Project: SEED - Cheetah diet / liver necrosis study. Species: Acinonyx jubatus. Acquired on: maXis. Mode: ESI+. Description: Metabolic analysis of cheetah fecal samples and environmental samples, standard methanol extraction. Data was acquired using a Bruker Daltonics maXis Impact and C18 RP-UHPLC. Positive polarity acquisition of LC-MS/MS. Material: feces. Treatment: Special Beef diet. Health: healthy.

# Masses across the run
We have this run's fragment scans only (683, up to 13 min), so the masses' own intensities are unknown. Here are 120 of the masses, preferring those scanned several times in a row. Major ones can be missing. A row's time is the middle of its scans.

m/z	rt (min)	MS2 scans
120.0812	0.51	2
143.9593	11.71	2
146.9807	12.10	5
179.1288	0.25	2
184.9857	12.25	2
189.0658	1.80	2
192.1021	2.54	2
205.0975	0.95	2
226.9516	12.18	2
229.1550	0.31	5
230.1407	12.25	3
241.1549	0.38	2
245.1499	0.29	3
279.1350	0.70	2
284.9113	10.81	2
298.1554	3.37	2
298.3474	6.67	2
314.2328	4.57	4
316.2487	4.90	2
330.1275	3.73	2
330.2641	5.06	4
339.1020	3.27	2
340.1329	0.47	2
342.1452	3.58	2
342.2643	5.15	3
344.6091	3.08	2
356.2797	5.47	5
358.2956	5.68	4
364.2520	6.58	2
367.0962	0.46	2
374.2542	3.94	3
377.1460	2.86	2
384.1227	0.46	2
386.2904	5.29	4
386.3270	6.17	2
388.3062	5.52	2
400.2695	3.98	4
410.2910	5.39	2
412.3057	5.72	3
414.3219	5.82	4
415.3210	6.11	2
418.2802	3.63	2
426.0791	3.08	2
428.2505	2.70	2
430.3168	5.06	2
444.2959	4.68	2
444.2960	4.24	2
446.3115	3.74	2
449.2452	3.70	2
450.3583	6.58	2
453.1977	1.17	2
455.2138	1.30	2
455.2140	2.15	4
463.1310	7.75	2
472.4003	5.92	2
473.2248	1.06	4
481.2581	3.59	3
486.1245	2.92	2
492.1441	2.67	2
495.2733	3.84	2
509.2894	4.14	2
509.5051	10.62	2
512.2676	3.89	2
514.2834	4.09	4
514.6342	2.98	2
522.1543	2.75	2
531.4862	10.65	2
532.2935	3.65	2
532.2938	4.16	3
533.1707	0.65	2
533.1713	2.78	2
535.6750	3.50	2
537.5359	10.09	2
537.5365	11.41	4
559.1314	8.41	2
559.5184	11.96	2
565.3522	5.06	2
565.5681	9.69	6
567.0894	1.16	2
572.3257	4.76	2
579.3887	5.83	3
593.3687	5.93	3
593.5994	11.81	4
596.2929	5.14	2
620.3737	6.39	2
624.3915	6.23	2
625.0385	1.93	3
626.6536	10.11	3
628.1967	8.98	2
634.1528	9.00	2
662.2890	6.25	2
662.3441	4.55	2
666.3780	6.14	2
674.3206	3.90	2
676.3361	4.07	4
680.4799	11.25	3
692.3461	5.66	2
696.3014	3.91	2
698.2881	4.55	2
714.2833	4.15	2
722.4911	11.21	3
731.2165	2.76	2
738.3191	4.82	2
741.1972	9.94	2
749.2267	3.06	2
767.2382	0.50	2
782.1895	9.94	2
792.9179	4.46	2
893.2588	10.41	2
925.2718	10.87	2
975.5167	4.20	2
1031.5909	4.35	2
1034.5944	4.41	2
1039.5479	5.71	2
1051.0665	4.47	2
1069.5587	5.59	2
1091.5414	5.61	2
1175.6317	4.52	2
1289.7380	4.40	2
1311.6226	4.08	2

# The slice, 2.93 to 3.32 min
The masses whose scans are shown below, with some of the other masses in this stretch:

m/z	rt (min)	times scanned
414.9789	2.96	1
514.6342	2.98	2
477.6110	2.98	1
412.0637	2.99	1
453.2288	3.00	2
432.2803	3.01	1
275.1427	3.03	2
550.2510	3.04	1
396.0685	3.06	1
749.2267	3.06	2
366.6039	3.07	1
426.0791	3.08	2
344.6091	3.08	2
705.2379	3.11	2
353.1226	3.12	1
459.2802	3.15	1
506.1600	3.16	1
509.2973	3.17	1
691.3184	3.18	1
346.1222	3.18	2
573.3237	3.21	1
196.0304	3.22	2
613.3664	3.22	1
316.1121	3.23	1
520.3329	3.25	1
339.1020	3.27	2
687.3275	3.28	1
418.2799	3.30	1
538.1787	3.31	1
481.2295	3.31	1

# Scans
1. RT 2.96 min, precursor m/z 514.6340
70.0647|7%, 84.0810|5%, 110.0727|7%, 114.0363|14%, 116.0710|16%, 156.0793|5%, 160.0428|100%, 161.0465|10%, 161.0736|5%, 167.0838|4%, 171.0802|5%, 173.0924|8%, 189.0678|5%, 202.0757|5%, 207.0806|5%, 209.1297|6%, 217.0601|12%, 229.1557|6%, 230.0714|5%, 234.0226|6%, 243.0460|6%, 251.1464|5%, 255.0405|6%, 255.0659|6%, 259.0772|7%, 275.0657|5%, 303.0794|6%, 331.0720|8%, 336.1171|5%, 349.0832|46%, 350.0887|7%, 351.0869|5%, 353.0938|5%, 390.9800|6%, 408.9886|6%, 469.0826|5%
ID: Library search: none. No confident formula. Small ions: 173.0924 C7H13N2O3+, 116.0710 C5H10NO2+, 70.0647 C4H8N+.

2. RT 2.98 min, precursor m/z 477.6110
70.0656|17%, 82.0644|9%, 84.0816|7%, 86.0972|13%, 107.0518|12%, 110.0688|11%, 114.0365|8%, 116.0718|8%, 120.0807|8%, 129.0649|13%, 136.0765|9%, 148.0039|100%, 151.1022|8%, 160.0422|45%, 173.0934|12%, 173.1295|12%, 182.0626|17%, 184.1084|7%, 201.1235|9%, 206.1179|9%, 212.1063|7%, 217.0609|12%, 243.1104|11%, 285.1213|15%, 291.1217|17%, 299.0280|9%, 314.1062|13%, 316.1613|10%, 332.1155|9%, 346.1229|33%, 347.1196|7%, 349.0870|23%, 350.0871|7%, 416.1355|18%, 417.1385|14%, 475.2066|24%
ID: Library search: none. No confident formula. Small ions: 136.0765 C8H10NO+, 120.0807 C8H10N+, 86.0972 C5H12N+, 84.0816 C5H10N+, 70.0656 C4H8N+. Commonly read as 70.0656 (proline immonium), though other structures fit.

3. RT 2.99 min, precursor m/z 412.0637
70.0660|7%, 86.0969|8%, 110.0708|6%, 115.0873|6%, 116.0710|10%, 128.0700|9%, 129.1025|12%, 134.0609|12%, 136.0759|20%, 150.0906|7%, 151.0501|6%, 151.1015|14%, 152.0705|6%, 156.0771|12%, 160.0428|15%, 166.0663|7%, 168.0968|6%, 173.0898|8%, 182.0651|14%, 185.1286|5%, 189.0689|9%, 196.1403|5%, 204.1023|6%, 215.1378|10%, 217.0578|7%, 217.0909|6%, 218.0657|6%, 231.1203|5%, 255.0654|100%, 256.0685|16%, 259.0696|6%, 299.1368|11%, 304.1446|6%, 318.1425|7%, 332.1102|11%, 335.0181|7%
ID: Ion formula probably C16H18N3O6S2+. This scan alone may not settle the call.

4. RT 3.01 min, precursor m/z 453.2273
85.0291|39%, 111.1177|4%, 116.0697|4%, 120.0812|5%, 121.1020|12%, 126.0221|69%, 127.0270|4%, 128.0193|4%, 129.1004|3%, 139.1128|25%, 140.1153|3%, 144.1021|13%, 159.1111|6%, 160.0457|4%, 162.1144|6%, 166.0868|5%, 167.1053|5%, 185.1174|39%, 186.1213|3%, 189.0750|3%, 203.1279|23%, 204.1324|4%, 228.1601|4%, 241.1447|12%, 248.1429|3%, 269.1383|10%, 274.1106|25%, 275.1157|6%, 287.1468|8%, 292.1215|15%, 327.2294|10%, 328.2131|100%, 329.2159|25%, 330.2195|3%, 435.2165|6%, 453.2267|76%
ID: Ion C19H37N2O8S+, likely [M+H]+ of C19H36N2O8S; structure open. Confidence 0.88.
Peaks: 85.0291 = C4H5O2+; 111.1177 = C8H15+; 120.0812 = C8H10N+; 121.1020 = C9H13+; 126.0221 = C2H8NO3S+; 128.0193 = CH6NO6+; 139.1128 = C9H15O+; 144.1021 = C7H14NO2+; 166.0868 = C9H12NO2+; 185.1174 = C10H17O3+; 203.1279 = C10H19O4+; 241.1447 = C13H21O4+; 269.1383 = C14H21O5+; 274.1106 = C12H20NO4S+ loss of C7H17NO4; 292.1215 = C12H22NO5S+ loss of C7H15NO3; 327.2294 = C17H31N2O4+ loss of C2H6O4S; 328.2131 = C17H30NO5+ loss of C2H7NO3S; 435.2165 = C19H35N2O7S+ loss of H2O; 453.2267 = C19H37N2O8S+ (precursor)
Chance of each structure for C19H36N2O8S [M+H]+: 0.21 C[N+](C)(C)CC(CC(=O)[O-])OC(=O)CCCCCCCCC(=O)NCCS(=O)(=O)O (in silico); 0.79 something else

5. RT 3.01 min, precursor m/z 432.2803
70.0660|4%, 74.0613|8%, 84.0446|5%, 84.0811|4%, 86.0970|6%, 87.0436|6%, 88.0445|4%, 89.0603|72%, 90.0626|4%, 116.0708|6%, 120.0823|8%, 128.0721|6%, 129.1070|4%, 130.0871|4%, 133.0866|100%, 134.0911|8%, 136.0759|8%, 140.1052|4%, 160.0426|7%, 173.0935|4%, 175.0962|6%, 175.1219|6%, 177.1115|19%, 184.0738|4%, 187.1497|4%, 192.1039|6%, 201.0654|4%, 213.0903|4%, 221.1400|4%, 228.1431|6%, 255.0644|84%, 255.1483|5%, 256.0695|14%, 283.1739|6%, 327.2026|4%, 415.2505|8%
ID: Ion formula probably C18H42NO10+. Confidence 0.54.
Peaks: 70.0660 = C4H8N+; 84.0446 = C4H6NO+; 86.0970 = C5H12N+; 87.0436 = C4H7O2+; 89.0603 = C4H9O2+; 116.0708 = C5H10NO2+; 133.0866 = C6H13O3+; 136.0759 = C8H10NO+; 175.0962 = C8H15O4+; 177.1115 = C8H17O4+; 327.2026 = C14H31O8+ loss of C4H11NO2

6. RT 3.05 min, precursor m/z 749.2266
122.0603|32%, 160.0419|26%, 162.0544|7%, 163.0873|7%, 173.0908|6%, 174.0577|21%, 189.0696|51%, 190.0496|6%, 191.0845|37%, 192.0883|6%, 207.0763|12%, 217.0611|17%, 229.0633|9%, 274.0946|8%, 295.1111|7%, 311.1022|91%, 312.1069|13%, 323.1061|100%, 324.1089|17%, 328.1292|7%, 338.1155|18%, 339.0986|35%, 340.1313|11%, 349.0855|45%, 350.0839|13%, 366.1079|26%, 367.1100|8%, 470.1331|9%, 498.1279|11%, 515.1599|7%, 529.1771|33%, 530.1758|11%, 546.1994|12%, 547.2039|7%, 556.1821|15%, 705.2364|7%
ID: Ion C32H41N6O11S2+, likely [M+H]+ of C32H40N6O11S2; structure open. Confidence 0.89.
Peaks: 122.0603 = C7H8NO+; 163.0873 = C9H11N2O+; 190.0496 = C10H8NO3+; 191.0845 = C7H15N2O2S+; 207.0763 = C10H11N2O3+; 705.2364 = C31H41N6O9S2+ loss of CO2
Chance of each structure for C32H40N6O11S2 [M+H]+: 0.35 CC1(C)SC(C(NC(=O)C(NC(=O)C(NC(=O)C(N)c2ccc(O)cc2)C2NC(C(=O)O)C(C)(C)S2)c2ccc(O)cc2)C(=O)O)NC1C(=O)O; 0.06 CC1(C)SC(CNC(=O)C(NC(=O)C(NC(=O)C(NC(=O)O)c2ccc(O)cc2)C2NC(C(=O)O)C(C)(C)S2)c2ccc(O)cc2)NC1C(=O)O (in silico); 0.03 CC1(C)SC(CN(C(=O)O)C(=O)C(NC(=O)C(NC(=O)C(N)c2ccc(O)cc2)C2NC(C(=O)O)C(C)(C)S2)c2ccc(O)cc2)NC1C(=O)O (in silico); 0.56 something else

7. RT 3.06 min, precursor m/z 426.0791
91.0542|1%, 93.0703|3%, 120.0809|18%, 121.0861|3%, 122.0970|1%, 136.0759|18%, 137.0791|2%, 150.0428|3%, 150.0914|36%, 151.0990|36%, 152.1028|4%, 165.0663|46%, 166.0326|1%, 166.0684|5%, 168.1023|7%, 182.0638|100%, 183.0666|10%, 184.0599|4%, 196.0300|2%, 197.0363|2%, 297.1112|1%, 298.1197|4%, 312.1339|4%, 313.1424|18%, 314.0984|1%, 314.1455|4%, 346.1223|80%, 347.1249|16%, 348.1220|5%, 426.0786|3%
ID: Ion C17H20N3O6S2+, likely [M+H]+ of C17H19N3O6S2; structure open. Confidence 0.75.
Peaks: 120.0809 = C8H10N+; 136.0759 = C8H10NO+; 150.0914 = C9H12NO+; 151.0990 = C9H13NO+•; 165.0663 = C8H9N2O2+; 168.1023 = C9H14NO2+; 182.0638 = C9H12NOS+; 184.0599 = C8H10NO4+; 298.1197 = C16H16N3O3+ loss of CH4O3S2; 313.1424 = C17H19N3O3+•; 346.1223 = C17H20N3O3S+ loss of SO3; 426.0786 = C17H20N3O6S2+ (precursor)

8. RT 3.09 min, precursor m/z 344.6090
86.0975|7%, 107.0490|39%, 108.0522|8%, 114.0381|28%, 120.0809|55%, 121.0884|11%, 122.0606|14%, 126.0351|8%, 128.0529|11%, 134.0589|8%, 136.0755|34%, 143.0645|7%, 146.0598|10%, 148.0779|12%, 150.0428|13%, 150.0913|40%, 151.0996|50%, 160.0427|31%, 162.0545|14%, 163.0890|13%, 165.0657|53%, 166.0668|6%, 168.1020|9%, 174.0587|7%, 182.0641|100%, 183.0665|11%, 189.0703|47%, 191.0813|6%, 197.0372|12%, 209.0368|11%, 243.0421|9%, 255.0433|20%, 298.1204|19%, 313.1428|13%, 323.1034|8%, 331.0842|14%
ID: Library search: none. No confident formula. Small ions: 122.0606 C7H8NO+, 120.0809 C8H10N+. Commonly read as 120.0809 (phenylalanine immonium), though other structures fit.

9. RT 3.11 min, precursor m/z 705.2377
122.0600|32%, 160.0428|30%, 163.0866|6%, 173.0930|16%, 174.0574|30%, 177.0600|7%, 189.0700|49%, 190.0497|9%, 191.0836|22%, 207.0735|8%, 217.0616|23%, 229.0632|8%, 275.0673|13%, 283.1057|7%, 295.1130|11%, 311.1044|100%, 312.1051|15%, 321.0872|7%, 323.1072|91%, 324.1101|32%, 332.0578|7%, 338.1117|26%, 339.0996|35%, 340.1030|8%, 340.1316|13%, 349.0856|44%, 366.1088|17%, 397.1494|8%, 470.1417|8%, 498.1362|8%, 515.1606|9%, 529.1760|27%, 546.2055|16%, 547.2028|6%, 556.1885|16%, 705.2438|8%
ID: Tentatively CC1(C)SC(CNC(=O)C(NC(=O)C(NC(=O)C(N)c2ccc(O)cc2)C2NC(C(=O)O)C(C)(C)S2)c2ccc(O)cc2)NC1C(=O)O or a related isomer (C31H40N6O9S2, [M+H]+). Confidence 0.52. Likely class: Carboxylic acids and derivatives.
Peaks: 122.0600 = C7H8NO+; 160.0428 = C6H10NO2S+; 163.0866 = C9H11N2O+; 173.0930 = C7H13N2O3+; 190.0497 = C10H8NO3+; 705.2438 = C31H41N6O9S2+ (precursor)
Chance of each structure for C31H40N6O9S2 [M+H]+: 0.39 CC1(C)SC(CNC(=O)C(NC(=O)C(NC(=O)C(N)c2ccc(O)cc2)C2NC(C(=O)O)C(C)(C)S2)c2ccc(O)cc2)NC1C(=O)O; 0.61 something else

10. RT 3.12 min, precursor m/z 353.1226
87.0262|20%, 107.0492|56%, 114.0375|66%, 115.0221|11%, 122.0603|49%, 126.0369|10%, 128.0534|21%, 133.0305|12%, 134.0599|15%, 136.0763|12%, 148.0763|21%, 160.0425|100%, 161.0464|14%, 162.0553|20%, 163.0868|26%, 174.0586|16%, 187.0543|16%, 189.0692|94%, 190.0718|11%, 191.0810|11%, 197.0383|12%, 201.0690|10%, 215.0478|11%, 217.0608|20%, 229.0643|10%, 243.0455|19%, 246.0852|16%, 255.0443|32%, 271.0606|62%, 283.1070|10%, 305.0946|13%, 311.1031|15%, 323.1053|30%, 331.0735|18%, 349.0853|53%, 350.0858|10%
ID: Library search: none. No confident formula. Small ions: 136.0763 C8H10NO+, 122.0603 C7H8NO+.

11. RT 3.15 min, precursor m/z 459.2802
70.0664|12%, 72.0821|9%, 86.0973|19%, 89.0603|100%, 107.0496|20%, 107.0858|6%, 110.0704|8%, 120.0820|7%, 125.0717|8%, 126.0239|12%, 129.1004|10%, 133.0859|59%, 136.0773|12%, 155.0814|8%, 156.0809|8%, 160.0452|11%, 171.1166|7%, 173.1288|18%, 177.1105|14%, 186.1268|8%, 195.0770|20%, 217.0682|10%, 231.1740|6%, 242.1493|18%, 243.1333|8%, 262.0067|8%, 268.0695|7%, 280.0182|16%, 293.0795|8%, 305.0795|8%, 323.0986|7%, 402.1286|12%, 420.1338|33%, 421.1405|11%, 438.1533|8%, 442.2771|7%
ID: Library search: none. No confident formula. Small ions: 171.1166 C13H15+, 156.0809 C11H10N+, 125.0717 C6H9N2O+, 107.0858 C8H11+, 107.0496 C7H7O+, 89.0603 C4H9O2+, 86.0973 C5H12N+. Commonly read as 89.0603 (polyethylene glycol unit), 86.0973 (leucine or isoleucine immonium), though other structures fit.

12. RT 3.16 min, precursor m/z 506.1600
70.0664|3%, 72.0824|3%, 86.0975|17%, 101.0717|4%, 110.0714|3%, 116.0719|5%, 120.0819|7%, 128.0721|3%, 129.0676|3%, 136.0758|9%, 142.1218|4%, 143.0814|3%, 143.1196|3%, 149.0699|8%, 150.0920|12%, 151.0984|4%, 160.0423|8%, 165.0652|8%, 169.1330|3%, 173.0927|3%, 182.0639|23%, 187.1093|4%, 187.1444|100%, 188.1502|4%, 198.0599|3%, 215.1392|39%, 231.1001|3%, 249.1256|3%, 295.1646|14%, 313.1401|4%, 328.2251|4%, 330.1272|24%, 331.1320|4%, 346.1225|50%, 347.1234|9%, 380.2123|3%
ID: Ion formula probably C23H28N3O8S+. Confidence 0.55.
Peaks: 86.0975 = C5H12N+; 101.0717 = C4H9N2O+; 120.0819 = C8H10N+; 136.0758 = C8H10NO+; 150.0920 = C9H12NO+; 160.0423 = C6H10NO2S+; 182.0639 = C9H12NOS+; 187.1444 = C9H19N2O2+; 215.1392 = C10H19N2O3+; 295.1646 = C15H23N2O4+; 313.1401 = C14H21N2O6+ loss of C9H7NO2S; 330.1272 = C17H20N3O2S+ loss of C6H8O6; 346.1225 = C17H20N3O3S+ loss of C6H8O5

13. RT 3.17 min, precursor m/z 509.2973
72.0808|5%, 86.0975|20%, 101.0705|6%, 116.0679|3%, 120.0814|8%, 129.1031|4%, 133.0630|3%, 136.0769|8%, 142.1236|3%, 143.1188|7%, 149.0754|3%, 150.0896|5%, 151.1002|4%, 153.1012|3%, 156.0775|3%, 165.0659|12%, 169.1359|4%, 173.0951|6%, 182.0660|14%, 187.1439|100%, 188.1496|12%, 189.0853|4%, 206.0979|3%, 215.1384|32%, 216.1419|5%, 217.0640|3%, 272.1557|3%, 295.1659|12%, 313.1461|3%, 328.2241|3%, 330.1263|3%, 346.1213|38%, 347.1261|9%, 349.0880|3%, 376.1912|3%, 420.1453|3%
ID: Ion C25H41N4O7+, likely [M+H]+ of C25H40N4O7; structure open. Confidence 0.87. Likely class: Polypeptides.
Peaks: 72.0808 = C4H10N+; 86.0975 = C5H12N+; 101.0705 = C4H9N2O+; 120.0814 = C8H10N+; 129.1031 = C6H13N2O+; 136.0769 = C8H10NO+; 143.1188 = C7H15N2O+; 165.0659 = C8H9N2O2+; 182.0660 = C5H12NO6+; 187.1439 = C9H19N2O2+; 215.1384 = C10H19N2O3+; 295.1659 = C15H23N2O4+

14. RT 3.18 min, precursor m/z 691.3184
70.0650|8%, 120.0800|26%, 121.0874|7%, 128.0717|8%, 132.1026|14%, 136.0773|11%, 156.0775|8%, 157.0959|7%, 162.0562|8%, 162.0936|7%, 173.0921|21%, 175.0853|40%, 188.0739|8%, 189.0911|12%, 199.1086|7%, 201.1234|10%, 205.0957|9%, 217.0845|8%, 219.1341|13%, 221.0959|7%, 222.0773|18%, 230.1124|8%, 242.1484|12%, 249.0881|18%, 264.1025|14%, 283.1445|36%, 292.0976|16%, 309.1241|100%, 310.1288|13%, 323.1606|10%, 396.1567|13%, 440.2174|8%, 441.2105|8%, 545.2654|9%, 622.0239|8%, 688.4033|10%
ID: Ion formula probably C33H47N4O12+. Confidence 0.71.
Peaks: 70.0650 = C4H8N+; 128.0717 = C6H10NO2+; 132.1026 = C6H14NO2+; 156.0775 = C6H10N3O2+; 162.0562 = C9H8NO2+; 173.0921 = C7H13N2O3+; 189.0911 = C12H13O2+; 199.1086 = C9H15N2O3+; 201.1234 = C9H17N2O3+; 219.1341 = C9H19N2O4+; 221.0959 = C16H13O+; 222.0773 = C11H12NO4+; 249.0881 = C12H13N2O4+; 264.1025 = C17H14NO2+; 283.1445 = C17H19N2O2+; 292.0976 = C18H14NO3+; 309.1241 = C18H17N2O3+; 323.1606 = C16H23N2O5+; 396.1567 = C21H22N3O5+; 440.2174 = C24H30N3O5+; 441.2105 = C17H33N2O11+; 545.2654 = C32H37N2O6+

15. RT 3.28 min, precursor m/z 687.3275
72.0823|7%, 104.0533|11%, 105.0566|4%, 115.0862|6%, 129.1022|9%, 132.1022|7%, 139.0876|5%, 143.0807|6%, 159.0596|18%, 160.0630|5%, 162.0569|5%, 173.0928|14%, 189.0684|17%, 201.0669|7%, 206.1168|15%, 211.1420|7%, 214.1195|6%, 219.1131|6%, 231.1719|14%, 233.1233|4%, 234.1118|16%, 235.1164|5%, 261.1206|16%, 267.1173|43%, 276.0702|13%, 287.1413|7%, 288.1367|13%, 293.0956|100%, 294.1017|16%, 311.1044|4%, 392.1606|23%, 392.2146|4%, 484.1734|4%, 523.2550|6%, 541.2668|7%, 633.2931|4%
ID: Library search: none. No confident formula. Small ions: 132.1022 C6H14NO2+, 115.0862 C5H11N2O+.

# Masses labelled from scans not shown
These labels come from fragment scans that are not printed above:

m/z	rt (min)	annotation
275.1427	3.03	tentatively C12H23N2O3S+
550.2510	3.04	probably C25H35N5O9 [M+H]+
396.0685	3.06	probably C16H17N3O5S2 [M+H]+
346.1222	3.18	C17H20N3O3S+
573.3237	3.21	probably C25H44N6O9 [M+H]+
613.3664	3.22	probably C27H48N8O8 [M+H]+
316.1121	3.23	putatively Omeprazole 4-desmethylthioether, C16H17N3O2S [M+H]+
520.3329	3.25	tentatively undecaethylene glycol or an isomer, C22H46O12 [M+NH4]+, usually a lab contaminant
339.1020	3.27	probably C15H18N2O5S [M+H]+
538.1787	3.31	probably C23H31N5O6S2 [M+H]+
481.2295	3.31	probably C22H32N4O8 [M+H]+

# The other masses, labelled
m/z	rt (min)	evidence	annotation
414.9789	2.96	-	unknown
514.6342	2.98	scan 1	unknown
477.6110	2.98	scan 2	unknown
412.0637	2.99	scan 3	tentatively C16H18N3O6S2+
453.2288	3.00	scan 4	probably C19H36N2O8S [M+H]+
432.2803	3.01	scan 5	tentatively C18H42NO10+
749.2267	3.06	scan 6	probably C32H40N6O11S2 [M+H]+
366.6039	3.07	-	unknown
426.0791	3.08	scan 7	probably C17H19N3O6S2 [M+H]+
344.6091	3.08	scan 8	unknown
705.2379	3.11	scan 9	tentatively CC1(C)SC(CNC(=O)C(NC(=O)C(NC(=O)C(N)c2ccc(O)cc2)C2NC(C(=O)O)C(C)(C)S2)c2ccc(O)cc2)NC1C(=O)O or an isomer, C31H40N6O9S2 [M+H]+
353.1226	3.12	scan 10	unknown
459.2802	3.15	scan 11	unknown
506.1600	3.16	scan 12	tentatively C23H28N3O8S+
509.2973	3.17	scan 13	probably C25H40N4O7 [M+H]+
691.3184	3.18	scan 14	tentatively C33H47N4O12+
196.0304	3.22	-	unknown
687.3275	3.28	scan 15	unknown
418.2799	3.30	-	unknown